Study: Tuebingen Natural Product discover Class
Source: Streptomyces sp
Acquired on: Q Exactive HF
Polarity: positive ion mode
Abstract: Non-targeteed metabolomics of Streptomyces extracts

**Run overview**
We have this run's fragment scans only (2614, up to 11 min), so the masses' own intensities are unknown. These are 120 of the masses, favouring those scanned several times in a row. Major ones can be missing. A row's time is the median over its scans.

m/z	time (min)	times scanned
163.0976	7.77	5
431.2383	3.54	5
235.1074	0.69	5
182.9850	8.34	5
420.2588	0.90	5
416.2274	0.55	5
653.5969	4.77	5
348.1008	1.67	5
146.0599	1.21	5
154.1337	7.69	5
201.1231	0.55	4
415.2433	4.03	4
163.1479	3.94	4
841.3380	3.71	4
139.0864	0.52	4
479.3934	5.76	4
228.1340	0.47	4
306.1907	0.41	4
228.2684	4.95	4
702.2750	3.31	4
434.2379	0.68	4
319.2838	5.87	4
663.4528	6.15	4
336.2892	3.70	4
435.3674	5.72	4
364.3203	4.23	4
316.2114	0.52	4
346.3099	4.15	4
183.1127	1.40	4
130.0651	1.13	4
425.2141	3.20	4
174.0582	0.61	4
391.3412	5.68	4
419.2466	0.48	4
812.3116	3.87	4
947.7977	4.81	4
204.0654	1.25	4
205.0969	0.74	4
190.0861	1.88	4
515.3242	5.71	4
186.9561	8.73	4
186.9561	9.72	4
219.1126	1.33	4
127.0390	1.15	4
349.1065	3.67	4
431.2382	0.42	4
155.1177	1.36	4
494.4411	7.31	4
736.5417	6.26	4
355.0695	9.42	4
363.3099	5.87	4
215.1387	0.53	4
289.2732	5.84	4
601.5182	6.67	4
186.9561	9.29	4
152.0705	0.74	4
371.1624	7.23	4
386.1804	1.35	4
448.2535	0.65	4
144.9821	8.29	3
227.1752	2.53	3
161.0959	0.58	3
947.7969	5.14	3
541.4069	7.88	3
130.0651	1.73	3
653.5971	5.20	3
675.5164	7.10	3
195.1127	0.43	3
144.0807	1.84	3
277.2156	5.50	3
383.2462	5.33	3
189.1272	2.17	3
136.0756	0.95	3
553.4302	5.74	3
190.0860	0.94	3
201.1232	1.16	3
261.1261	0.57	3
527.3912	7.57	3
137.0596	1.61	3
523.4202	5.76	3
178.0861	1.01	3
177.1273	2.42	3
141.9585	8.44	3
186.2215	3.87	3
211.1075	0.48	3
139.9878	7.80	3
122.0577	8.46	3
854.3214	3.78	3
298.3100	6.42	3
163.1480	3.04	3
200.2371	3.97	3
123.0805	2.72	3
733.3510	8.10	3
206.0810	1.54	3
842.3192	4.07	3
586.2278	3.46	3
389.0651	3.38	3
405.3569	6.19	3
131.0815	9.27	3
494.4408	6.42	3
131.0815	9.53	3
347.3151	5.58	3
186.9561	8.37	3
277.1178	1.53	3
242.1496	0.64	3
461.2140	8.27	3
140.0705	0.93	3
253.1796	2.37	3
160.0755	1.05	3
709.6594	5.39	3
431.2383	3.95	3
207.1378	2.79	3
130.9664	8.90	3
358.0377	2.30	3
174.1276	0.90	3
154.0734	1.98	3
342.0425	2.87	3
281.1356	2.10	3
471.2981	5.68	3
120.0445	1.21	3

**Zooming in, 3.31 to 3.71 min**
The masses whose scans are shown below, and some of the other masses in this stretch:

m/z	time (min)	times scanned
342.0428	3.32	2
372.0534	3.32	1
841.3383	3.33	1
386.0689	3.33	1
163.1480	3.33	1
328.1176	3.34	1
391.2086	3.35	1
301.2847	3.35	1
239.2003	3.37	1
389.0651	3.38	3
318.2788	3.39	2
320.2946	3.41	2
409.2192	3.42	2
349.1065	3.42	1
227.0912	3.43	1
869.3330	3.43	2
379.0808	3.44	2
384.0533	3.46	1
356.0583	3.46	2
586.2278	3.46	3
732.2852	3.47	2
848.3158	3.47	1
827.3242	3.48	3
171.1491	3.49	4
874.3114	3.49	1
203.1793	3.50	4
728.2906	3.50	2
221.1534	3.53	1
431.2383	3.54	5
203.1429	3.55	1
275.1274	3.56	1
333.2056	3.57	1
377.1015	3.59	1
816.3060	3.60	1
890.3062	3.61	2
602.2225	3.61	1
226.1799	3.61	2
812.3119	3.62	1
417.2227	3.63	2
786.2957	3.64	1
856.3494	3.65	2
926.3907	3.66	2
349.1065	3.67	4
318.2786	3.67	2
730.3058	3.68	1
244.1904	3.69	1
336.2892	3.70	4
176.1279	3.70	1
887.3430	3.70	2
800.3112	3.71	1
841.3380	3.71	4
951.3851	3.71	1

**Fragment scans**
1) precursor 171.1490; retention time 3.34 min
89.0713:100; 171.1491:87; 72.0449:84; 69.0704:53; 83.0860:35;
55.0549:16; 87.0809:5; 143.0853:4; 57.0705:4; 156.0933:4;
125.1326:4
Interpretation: Ion C9H19N2O+, likely [M+H]+ of C9H18N2O; structure open.
Peak formulas, by exact mass:
  171.1491 C9H19N2O+ (precursor)
  89.0713 C3H9N2O+ loss of C6H10
  87.0809 C5H11O+ loss of C4H8N2
  83.0860 C6H11+ loss of C3H8N2O
  72.0449 C3H6NO+ loss of C6H13N
  69.0704 C5H9+
  55.0549 C4H7+
Chance of each structure for C9H18N2O [M+H]+:
  0.24 3-Cyclohexyl-1,1-dimethylurea, CN(C)C(=O)NC1CCCCC1
  0.76 not listed

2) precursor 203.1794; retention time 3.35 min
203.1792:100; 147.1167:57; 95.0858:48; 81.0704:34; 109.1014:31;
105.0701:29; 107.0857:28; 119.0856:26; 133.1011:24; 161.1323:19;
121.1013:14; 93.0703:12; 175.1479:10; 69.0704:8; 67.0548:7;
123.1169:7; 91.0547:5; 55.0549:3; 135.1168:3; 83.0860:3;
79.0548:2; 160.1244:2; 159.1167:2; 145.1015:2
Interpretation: Ion formula C15H23+; adduct and structure open.
Peak formulas, by exact mass:
  203.1792 C15H23+ (precursor)
  175.1479 C13H19+ loss of C2H4
  161.1323 C12H17+ loss of C3H6
  147.1167 C11H15+ loss of C4H8
  135.1168 C10H15+ loss of C5H8
  133.1011 C10H13+ loss of C5H10
  123.1169 C9H15+ loss of C6H8
  121.1013 C9H13+ loss of C6H10
  119.0856 C9H11+ loss of C6H12
  109.1014 C8H13+ loss of C7H10
  107.0857 C8H11+ loss of C7H12
  105.0701 C8H9+ loss of C7H14
  95.0858 C7H11+
  93.0703 C7H9+
  91.0547 C7H7+
  83.0860 C6H11+
  81.0704 C6H9+
  79.0548 C6H7+
  69.0704 C5H9+
  67.0548 C5H7+
  55.0549 C4H7+

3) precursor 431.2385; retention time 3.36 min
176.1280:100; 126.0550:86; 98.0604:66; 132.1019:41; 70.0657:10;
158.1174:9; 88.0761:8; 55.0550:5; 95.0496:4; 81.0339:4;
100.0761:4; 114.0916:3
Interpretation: Tentative formulas, best first: C20H35N2O8+ 0.61. Under C20H35N2O8+: assigned product ions: 176.1280 C8H18NO3+, 158.1174 C8H16NO2+, 132.1019 C6H14NO2+, 126.0550 C6H8NO2+, 98.0604 C5H8NO+, 95.0496 C6H7O+, 88.0761 C4H10NO+, 81.0339 C5H5O+, 70.0657 C4H8N+, 55.0550 C4H7+.

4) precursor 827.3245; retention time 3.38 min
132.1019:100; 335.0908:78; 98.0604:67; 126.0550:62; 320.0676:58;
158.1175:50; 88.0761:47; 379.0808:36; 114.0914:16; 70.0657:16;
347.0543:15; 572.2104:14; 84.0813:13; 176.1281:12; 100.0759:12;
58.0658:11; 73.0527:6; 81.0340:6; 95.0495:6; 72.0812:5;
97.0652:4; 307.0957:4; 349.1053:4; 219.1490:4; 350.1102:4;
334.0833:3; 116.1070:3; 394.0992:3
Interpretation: Ion C41H51N2O16+, likely [M+H]+ of C41H50N2O16; structure open. Likely class: Anthracyclines.
Peak formulas, by exact mass:
  572.2104 C26H36O14+•
  379.0808 C21H15O7+
  335.0908 C20H15O5+
  320.0676 C19H12O5+•
  219.1490 C13H19N2O+
  176.1281 C8H18NO3+
  158.1175 C8H16NO2+
  132.1019 C6H14NO2+
  126.0550 C6H8NO2+
  114.0914 C6H12NO+
  100.0759 C5H10NO+
  98.0604 C5H8NO+
  97.0652 C6H9O+
  95.0495 C6H7O+
  88.0761 C4H10NO+
  84.0813 C5H10N+
  81.0340 C5H5O+
  72.0812 C4H10N+
  70.0657 C4H8N+
  58.0658 C3H8N+

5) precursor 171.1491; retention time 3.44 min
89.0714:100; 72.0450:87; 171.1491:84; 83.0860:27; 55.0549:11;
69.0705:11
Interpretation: Ion C9H19N2O+, likely [M+H]+ of C9H18N2O; structure open.
Peak formulas, by exact mass:
  171.1491 C9H19N2O+ (precursor)
  89.0714 C3H9N2O+ loss of C6H10
  83.0860 C6H11+ loss of C3H8N2O
  72.0450 C3H6NO+ loss of C6H13N
  69.0705 C5H9+
  55.0549 C4H7+
Chance of each structure for C9H18N2O [M+H]+:
  0.28 3-Cyclohexyl-1,1-dimethylurea, CN(C)C(=O)NC1CCCCC1
  0.72 not listed

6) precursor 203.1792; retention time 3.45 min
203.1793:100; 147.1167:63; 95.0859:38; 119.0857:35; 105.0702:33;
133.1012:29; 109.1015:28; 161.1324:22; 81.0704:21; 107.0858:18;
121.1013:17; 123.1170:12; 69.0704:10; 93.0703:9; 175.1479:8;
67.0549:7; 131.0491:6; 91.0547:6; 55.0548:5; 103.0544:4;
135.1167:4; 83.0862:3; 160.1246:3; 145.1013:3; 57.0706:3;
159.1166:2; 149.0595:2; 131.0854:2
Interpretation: Ion formula C15H23+; adduct and structure open.
Peak formulas, by exact mass:
  203.1793 C15H23+ (precursor)
  175.1479 C13H19+ loss of C2H4
  161.1324 C12H17+ loss of C3H6
  147.1167 C11H15+ loss of C4H8
  145.1013 C11H13+ loss of C4H10
  135.1167 C10H15+ loss of C5H8
  133.1012 C10H13+ loss of C5H10
  123.1170 C9H15+ loss of C6H8
  121.1013 C9H13+ loss of C6H10
  119.0857 C9H11+ loss of C6H12
  109.1015 C8H13+ loss of C7H10
  107.0858 C8H11+ loss of C7H12
  105.0702 C8H9+ loss of C7H14
  103.0544 C8H7+
  95.0859 C7H11+
  93.0703 C7H9+
  91.0547 C7H7+
  83.0862 C6H11+
  81.0704 C6H9+
  69.0704 C5H9+
  67.0549 C5H7+
  57.0706 C4H9+
  55.0548 C4H7+

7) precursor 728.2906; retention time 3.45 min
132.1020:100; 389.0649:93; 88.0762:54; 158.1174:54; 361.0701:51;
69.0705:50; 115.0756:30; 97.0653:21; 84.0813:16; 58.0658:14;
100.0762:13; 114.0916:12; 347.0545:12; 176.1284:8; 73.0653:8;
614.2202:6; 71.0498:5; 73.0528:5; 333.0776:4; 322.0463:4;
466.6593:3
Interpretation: Tentative formulas, best first: C37H46NO14+ 0.54. Under C37H46NO14+: fragment formulas: 389.0649 C22H13O7+, 361.0701 C21H13O6+, 347.0545 C20H11O6+, 176.1284 C8H18NO3+, 158.1174 C8H16NO2+, 115.0756 C6H11O2+, 97.0653 C6H9O+, 73.0653 C4H9O+, 71.0498 C4H7O+, 69.0705 C5H9+.

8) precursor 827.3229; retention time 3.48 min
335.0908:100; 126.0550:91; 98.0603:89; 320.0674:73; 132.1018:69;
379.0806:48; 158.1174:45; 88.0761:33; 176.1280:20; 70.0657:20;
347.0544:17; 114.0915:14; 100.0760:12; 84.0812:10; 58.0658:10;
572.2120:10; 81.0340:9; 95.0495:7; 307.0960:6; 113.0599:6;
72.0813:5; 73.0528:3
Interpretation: Ion C41H51N2O16+, likely [M+H]+ of C41H50N2O16; structure open. Likely class: Anthracyclines.
Peak formulas, by exact mass:
  572.2120 C29H34NO11+
  379.0806 C21H15O7+
  347.0544 C20H11O6+
  320.0674 C19H12O5+•
  307.0960 C19H15O4+
  176.1280 C8H18NO3+
  158.1174 C8H16NO2+
  132.1018 C6H14NO2+
  126.0550 C6H8NO2+
  114.0915 C6H12NO+
  113.0599 C6H9O2+
  100.0760 C5H10NO+
  98.0603 C5H8NO+
  95.0495 C6H7O+
  88.0761 C4H10NO+
  84.0812 C5H10N+
  81.0340 C5H5O+
  72.0813 C4H10N+
  70.0657 C4H8N+
  58.0658 C3H8N+

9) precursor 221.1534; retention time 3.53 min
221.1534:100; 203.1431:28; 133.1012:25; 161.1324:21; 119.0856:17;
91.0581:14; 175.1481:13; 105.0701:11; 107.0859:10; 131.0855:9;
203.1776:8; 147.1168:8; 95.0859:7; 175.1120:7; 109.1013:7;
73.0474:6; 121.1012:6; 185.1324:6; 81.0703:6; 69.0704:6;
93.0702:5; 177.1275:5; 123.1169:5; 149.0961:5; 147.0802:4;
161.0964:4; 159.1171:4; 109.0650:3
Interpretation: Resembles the [M+H-2H2O]+ spectrum of 5-hydroxyculmorin (CC1(C)C(O)CCC2(C)C3C(O)CC2(C)C(O)C31, m/z 219.1743); the precursor differs by +O -CH2. Ion formula C14H21O2+. The formula is firmer than the structure.
Peak formulas, by exact mass:
  221.1534 C14H21O2+ (precursor)
  203.1431 C14H19O+ loss of H2O
  177.1275 C12H17O+ loss of C2H4O
  175.1481 C13H19+ loss of CH2O2
  175.1120 C12H15O+ loss of C2H6O
  161.1324 C12H17+ loss of C2H4O2
  161.0964 C11H13O+ loss of C3H8O
  159.1171 C12H15+ loss of C2H6O2
  149.0961 C10H13O+ loss of C4H8O
  147.1168 C11H15+ loss of C3H6O2
  147.0802 C10H11O+ loss of C4H10O
  133.1012 C10H13+ loss of C4H8O2
  131.0855 C10H11+ loss of C4H10O2
  123.1169 C9H15+ loss of C5H6O2
  121.1012 C9H13+
  119.0856 C9H11+
  109.1013 C8H13+
  109.0650 C7H9O+
  107.0859 C8H11+
  105.0701 C8H9+
  95.0859 C7H11+
  93.0702 C7H9+
  81.0703 C6H9+
  69.0704 C5H9+

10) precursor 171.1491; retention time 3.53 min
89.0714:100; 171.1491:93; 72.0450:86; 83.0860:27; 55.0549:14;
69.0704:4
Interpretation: Ion C9H19N2O+, likely [M+H]+ of C9H18N2O; structure open.
Peak formulas, by exact mass:
  171.1491 C9H19N2O+ (precursor)
  89.0714 C3H9N2O+ loss of C6H10
  83.0860 C6H11+ loss of C3H8N2O
  72.0450 C3H6NO+ loss of C6H13N
  55.0549 C4H7+
Chance of each structure for C9H18N2O [M+H]+:
  0.28 3-Cyclohexyl-1,1-dimethylurea, CN(C)C(=O)NC1CCCCC1
  0.72 not listed

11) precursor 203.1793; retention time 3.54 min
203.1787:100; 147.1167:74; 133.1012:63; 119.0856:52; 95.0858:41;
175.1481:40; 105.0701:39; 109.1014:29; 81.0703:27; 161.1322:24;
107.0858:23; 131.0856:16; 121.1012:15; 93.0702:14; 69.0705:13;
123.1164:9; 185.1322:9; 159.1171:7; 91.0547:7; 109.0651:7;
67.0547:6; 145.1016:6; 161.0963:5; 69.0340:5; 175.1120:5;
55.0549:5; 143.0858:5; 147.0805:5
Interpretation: Ion formula C15H23+; adduct and structure open.
Peak formulas, by exact mass:
  203.1787 C15H23+ (precursor)
  175.1481 C13H19+ loss of C2H4
  161.1322 C12H17+ loss of C3H6
  159.1171 C12H15+ loss of C3H8
  147.1167 C11H15+ loss of C4H8
  145.1016 C11H13+ loss of C4H10
  133.1012 C10H13+ loss of C5H10
  131.0856 C10H11+ loss of C5H12
  123.1164 C9H15+ loss of C6H8
  121.1012 C9H13+ loss of C6H10
  119.0856 C9H11+ loss of C6H12
  109.1014 C8H13+ loss of C7H10
  107.0858 C8H11+ loss of C7H12
  105.0701 C8H9+ loss of C7H14
  95.0858 C7H11+
  93.0702 C7H9+
  91.0547 C7H7+
  81.0703 C6H9+
  69.0705 C5H9+
  67.0547 C5H7+
  55.0549 C4H7+

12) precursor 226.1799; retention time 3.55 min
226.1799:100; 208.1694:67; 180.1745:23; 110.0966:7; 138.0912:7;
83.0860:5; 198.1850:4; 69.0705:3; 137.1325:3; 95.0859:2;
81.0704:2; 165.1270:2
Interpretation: Ion C13H24NO2+, likely [M+H]+ of C13H23NO2; structure open.
Peak formulas, by exact mass:
  226.1799 C13H24NO2+ (precursor)
  208.1694 C13H22NO+ loss of H2O
  198.1850 C12H24NO+ loss of CO
  180.1745 C12H22N+ loss of CH2O2
  138.0912 C8H12NO+ loss of C5H12O
  110.0966 C7H12N+
  83.0860 C6H11+
  69.0705 C5H9+

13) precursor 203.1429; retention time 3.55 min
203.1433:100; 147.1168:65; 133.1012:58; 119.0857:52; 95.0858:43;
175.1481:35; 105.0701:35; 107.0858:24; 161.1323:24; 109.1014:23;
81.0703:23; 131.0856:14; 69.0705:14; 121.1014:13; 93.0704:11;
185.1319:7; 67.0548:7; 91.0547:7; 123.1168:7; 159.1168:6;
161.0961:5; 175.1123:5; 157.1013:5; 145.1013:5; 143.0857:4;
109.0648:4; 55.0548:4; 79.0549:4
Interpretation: Ion formula C14H19O+; adduct and structure open.
Peak formulas, by exact mass:
  203.1433 C14H19O+ (precursor)
  185.1319 C14H17+ loss of H2O
  175.1481 C13H19+ loss of CO
  175.1123 C12H15O+ loss of C2H4
  161.1323 C12H17+ loss of C2H2O
  161.0961 C11H13O+ loss of C3H6
  159.1168 C12H15+ loss of C2H4O
  157.1013 C12H13+ loss of C2H6O
  147.1168 C11H15+ loss of C3H4O
  145.1013 C11H13+ loss of C3H6O
  143.0857 C11H11+ loss of C3H8O
  133.1012 C10H13+ loss of C4H6O
  131.0856 C10H11+ loss of C4H8O
  123.1168 C9H15+ loss of C5H4O
  121.1014 C9H13+ loss of C5H6O
  119.0857 C9H11+ loss of C5H8O
  109.1014 C8H13+ loss of C6H6O
  109.0648 C7H9O+ loss of C7H10
  107.0858 C8H11+ loss of C6H8O
  105.0701 C8H9+ loss of C6H10O
  95.0858 C7H11+
  93.0704 C7H9+
  91.0547 C7H7+
  81.0703 C6H9+
  79.0549 C6H7+
  69.0705 C5H9+
  67.0548 C5H7+
  55.0548 C4H7+

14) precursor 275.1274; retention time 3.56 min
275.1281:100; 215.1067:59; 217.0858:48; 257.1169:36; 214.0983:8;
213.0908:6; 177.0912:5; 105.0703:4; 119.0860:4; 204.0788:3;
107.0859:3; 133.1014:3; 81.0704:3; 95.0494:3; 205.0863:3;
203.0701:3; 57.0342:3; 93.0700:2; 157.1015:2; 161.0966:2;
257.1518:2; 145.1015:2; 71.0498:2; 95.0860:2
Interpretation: Ion formula C16H19O4+; adduct and structure open.
Peak formulas, by exact mass:
  275.1281 C16H19O4+ (precursor)
  257.1169 C16H17O3+ loss of H2O
  217.0858 C13H13O3+ loss of C3H6O
  215.1067 C14H15O2+ loss of C2H4O2
  214.0983 C14H14O2+•
  213.0908 C14H13O2+ loss of C2H6O2
  205.0863 C12H13O3+ loss of C4H6O
  203.0701 C12H11O3+ loss of C4H8O
  177.0912 C11H13O2+ loss of C5H6O2
  133.1014 C10H13+
  119.0860 C9H11+
  107.0859 C8H11+
  105.0703 C8H9+
  95.0494 C6H7O+
  81.0704 C6H9+
  57.0342 C3H5O+

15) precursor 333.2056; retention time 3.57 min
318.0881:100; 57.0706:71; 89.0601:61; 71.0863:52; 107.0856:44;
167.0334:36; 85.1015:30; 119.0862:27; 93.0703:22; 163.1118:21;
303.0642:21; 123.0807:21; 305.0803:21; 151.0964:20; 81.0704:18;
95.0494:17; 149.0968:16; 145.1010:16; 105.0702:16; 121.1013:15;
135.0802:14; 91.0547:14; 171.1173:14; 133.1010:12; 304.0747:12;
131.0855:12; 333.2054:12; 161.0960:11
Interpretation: Ion C20H29O4+, likely [M+H]+ of C20H28O4; structure open.
Peak formulas, by exact mass:
  333.2054 C20H29O4+ (precursor)
  171.1173 C13H15+
  167.0334 C8H7O4+
  163.1118 C11H15O+
  161.0960 C11H13O+
  151.0964 C6H15O4+
  149.0968 C10H13O+
  145.1010 C11H13+
  135.0802 C9H11O+
  133.1010 C10H13+
  131.0855 C10H11+
  123.0807 C8H11O+
  121.1013 C9H13+
  119.0862 C9H11+
  107.0856 C8H11+
  105.0702 C8H9+
  95.0494 C6H7O+
  93.0703 C7H9+
  91.0547 C7H7+
  85.1015 C6H13+
  81.0704 C6H9+
  71.0863 C5H11+
  57.0706 C4H9+

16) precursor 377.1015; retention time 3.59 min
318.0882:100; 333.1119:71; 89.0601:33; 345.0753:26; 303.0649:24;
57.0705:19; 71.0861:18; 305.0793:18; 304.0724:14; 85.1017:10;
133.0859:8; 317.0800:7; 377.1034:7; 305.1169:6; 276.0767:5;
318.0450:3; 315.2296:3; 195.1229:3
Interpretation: Ion C22H17O6+, likely [M+H]+ of C22H16O6; structure open.
Peak formulas, by exact mass:
  377.1034 C22H17O6+ (precursor)
  345.0753 C21H13O5+ loss of CH4O
  333.1119 C21H17O4+ loss of CO2
  318.0882 C20H14O4+•
  305.1169 C20H17O3+ loss of C2O3
  304.0724 C19H12O4+•
  303.0649 C19H11O4+ loss of C3H6O2
Chance of each structure for C22H16O6 [M+H]+:
  0.28 Bis(anhydro)aklavinone, CCc1ccc2c(O)c3c(cc2c1C(=O)OC)C(=O)c1cccc(O)c1C3=O
  0.03 CCc1cc(O)c2cc3c(cc2c1C(=O)OC)C(=O)c1cccc(O)c1C3=O (in silico)
  0.69 not listed

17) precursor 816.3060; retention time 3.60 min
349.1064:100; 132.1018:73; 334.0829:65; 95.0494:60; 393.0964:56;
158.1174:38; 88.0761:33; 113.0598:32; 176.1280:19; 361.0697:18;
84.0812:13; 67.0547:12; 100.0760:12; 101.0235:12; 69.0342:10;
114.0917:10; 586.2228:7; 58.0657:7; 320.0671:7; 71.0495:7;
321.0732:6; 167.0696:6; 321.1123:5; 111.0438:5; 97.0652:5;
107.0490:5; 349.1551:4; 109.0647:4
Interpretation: Ion C40H50NO17+, likely [M+H]+ of C40H49NO17; structure open. Likely class: Anthracyclines.
Peak formulas, by exact mass:
  393.0964 C22H17O7+
  349.1064 C21H17O5+
  321.1123 C20H17O4+
  176.1280 C8H18NO3+
  167.0696 C9H11O3+
  158.1174 C8H16NO2+
  132.1018 C6H14NO2+
  114.0917 C6H12NO+
  113.0598 C6H9O2+
  111.0438 C6H7O2+
  109.0647 C7H9O+
  107.0490 C7H7O+
  101.0235 C4H5O3+
  100.0760 C5H10NO+
  97.0652 C6H9O+
  95.0494 C6H7O+
  88.0761 C4H10NO+
  84.0812 C5H10N+
  71.0495 C4H7O+
  69.0342 C4H5O+
  67.0547 C5H7+
  58.0657 C3H8N+

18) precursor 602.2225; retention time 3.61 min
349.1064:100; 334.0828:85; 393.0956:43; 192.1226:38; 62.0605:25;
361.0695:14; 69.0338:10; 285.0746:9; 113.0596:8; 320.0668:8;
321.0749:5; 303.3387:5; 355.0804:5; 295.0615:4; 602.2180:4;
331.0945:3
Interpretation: Ion C30H36NO12+, likely [M+H]+ of C30H35NO12; structure open.

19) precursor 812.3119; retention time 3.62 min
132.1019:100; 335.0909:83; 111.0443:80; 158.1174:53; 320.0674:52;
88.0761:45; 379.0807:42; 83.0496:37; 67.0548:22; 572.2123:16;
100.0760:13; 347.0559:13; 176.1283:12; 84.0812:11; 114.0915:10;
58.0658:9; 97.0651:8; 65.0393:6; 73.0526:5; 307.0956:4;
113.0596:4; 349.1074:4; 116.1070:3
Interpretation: Ion C41H50NO16+, likely [M+H]+ of C41H49NO16; structure open. Likely class: Anthracyclines.
Peak formulas, by exact mass:
  572.2123 C29H34NO11+
  379.0807 C21H15O7+
  347.0559 C20H11O6+
  335.0909 C20H15O5+
  320.0674 C19H12O5+•
  176.1283 C8H18NO3+
  158.1174 C8H16NO2+
  132.1019 C6H14NO2+
  114.0915 C6H12NO+
  111.0443 C6H7O2+
  100.0760 C5H10NO+
  97.0651 C6H9O+
  88.0761 C4H10NO+
  84.0812 C5H10N+
  83.0496 C5H7O+
  67.0548 C5H7+
  65.0393 C5H5+
  58.0658 C3H8N+
Chance of each structure for C41H49NO16 [M+H]+:
  0.43 1-Hydroxyauramycin B, COC(=O)C1c2cc3c(c(O)c2C(OC2CC(N(C)C)C(OC4CC5OC6CC(=O)C(C)OC6OC5C(C)O4)C(C)O2)CC1(C)O)C(=O)c1c(O)ccc(O)c1C3=O
  0.05 COC(=O)C1c2c(O)c3c(c(O)c2C(OC2CC(N(C)C)C(OC4CC5OC6CC(=O)C(C)OC6OC5C(C)O4)C(C)O2)CC1(C)O)C(=O)c1c(O)cccc1C3=O
  0.52 not listed

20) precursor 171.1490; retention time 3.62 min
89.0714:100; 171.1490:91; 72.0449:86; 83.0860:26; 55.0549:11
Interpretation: Ion C9H19N2O+, likely [M+H]+ of C9H18N2O; structure open.
Peak formulas, by exact mass:
  171.1490 C9H19N2O+ (precursor)
  89.0714 C3H9N2O+ loss of C6H10
  83.0860 C6H11+ loss of C3H8N2O
  72.0449 C3H6NO+ loss of C6H13N
  55.0549 C4H7+
Chance of each structure for C9H18N2O [M+H]+:
  0.28 3-Cyclohexyl-1,1-dimethylurea, CN(C)C(=O)NC1CCCCC1
  0.72 not listed

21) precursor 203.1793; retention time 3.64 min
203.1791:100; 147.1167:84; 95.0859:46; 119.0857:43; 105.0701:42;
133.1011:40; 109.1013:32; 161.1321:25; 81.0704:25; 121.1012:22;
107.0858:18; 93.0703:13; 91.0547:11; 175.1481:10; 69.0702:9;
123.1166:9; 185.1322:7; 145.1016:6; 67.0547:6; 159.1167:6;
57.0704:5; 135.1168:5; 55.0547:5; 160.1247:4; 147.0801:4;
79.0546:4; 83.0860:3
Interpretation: Ion formula C15H23+; adduct and structure open.
Peak formulas, by exact mass:
  203.1791 C15H23+ (precursor)
  175.1481 C13H19+ loss of C2H4
  161.1321 C12H17+ loss of C3H6
  159.1167 C12H15+ loss of C3H8
  147.1167 C11H15+ loss of C4H8
  145.1016 C11H13+ loss of C4H10
  135.1168 C10H15+ loss of C5H8
  133.1011 C10H13+ loss of C5H10
  123.1166 C9H15+ loss of C6H8
  121.1012 C9H13+ loss of C6H10
  119.0857 C9H11+ loss of C6H12
  109.1013 C8H13+ loss of C7H10
  107.0858 C8H11+ loss of C7H12
  105.0701 C8H9+ loss of C7H14
  95.0859 C7H11+
  93.0703 C7H9+
  91.0547 C7H7+
  81.0704 C6H9+
  79.0546 C6H7+
  69.0702 C5H9+
  67.0547 C5H7+
  57.0704 C4H9+
  55.0547 C4H7+

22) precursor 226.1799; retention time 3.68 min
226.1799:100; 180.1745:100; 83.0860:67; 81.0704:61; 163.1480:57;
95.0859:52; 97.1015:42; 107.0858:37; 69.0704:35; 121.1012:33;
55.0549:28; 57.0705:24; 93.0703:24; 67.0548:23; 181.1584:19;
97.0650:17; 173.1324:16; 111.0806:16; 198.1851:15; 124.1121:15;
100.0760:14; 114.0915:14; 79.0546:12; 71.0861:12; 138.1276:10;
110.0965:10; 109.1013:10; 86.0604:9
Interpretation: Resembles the [M+H-H2O]+ spectrum of FA 13:1;O2 (m/z 227.1642); the precursor differs by +HN -O. Ion formula C13H24NO2+. Most simply O replaced by NH (such as acid to amide), position undetermined. Treat the relationship as a lead only.
Peak formulas, by exact mass:
  226.1799 C13H24NO2+ (precursor)
  181.1584 C12H21O+ loss of CH3NO
  180.1745 C12H22N+ loss of CH2O2
  163.1480 C12H19+ loss of CH5NO2
  138.1276 C9H16N+ loss of C4H8O2
  124.1121 C8H14N+
  121.1012 C9H13+
  114.0915 C6H12NO+
  111.0806 C7H11O+
  110.0965 C7H12N+
  109.1013 C8H13+
  107.0858 C8H11+
  100.0760 C5H10NO+
  97.1015 C7H13+
  97.0650 C6H9O+
  95.0859 C7H11+
  93.0703 C7H9+
  83.0860 C6H11+
  81.0704 C6H9+
  79.0546 C6H7+
  71.0861 C5H11+
  69.0704 C5H9+
  67.0548 C5H7+
  57.0705 C4H9+
  55.0549 C4H7+

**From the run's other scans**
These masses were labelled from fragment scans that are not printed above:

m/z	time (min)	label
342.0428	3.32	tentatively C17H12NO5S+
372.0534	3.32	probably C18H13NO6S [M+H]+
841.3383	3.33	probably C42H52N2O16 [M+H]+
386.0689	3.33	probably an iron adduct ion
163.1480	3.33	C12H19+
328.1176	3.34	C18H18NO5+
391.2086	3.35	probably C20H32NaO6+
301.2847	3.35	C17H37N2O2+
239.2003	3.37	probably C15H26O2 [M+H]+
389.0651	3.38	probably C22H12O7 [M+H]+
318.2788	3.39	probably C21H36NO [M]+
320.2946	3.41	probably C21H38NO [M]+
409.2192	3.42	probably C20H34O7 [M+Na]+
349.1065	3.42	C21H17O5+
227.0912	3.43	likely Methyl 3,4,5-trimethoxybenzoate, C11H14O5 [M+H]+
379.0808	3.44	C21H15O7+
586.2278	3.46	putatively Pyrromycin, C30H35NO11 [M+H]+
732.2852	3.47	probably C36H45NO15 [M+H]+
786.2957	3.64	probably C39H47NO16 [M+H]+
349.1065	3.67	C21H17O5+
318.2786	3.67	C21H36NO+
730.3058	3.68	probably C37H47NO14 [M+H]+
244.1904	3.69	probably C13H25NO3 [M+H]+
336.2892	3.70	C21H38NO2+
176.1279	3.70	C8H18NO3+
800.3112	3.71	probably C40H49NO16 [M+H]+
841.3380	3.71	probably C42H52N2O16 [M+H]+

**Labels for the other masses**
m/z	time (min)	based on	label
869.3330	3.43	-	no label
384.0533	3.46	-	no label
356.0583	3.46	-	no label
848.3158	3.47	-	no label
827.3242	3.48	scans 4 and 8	probably C41H50N2O16 [M+H]+
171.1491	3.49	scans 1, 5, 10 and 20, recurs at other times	probably C9H18N2O [M+H]+ (perhaps background, or a peak's tail)
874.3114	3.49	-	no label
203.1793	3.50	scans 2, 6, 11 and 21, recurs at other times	C15H23+ (perhaps background, or a peak's tail)
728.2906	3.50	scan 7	no label
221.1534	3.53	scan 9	C14H21O2+
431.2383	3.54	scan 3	no label
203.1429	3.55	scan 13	C14H19O+
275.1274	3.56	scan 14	C16H19O4+
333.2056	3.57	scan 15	probably C20H28O4 [M+H]+
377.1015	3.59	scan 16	probably C22H16O6 [M+H]+
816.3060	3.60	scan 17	probably C40H49NO17 [M+H]+
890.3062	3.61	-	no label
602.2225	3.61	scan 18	probably C30H35NO12 [M+H]+
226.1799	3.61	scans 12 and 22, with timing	probably [M+H-H2O]+ of the molecule that gives 244.1904 (C13H25NO3)
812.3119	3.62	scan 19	probably C41H49NO16 [M+H]+
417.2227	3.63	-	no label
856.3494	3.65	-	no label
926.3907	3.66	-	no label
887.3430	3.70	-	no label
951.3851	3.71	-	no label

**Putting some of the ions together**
- At 3.69 min, 2 masses probably come from one molecule, C13H25NO3: 244.1904 [M+H]+ and 226.1799 [M+H-H2O]+.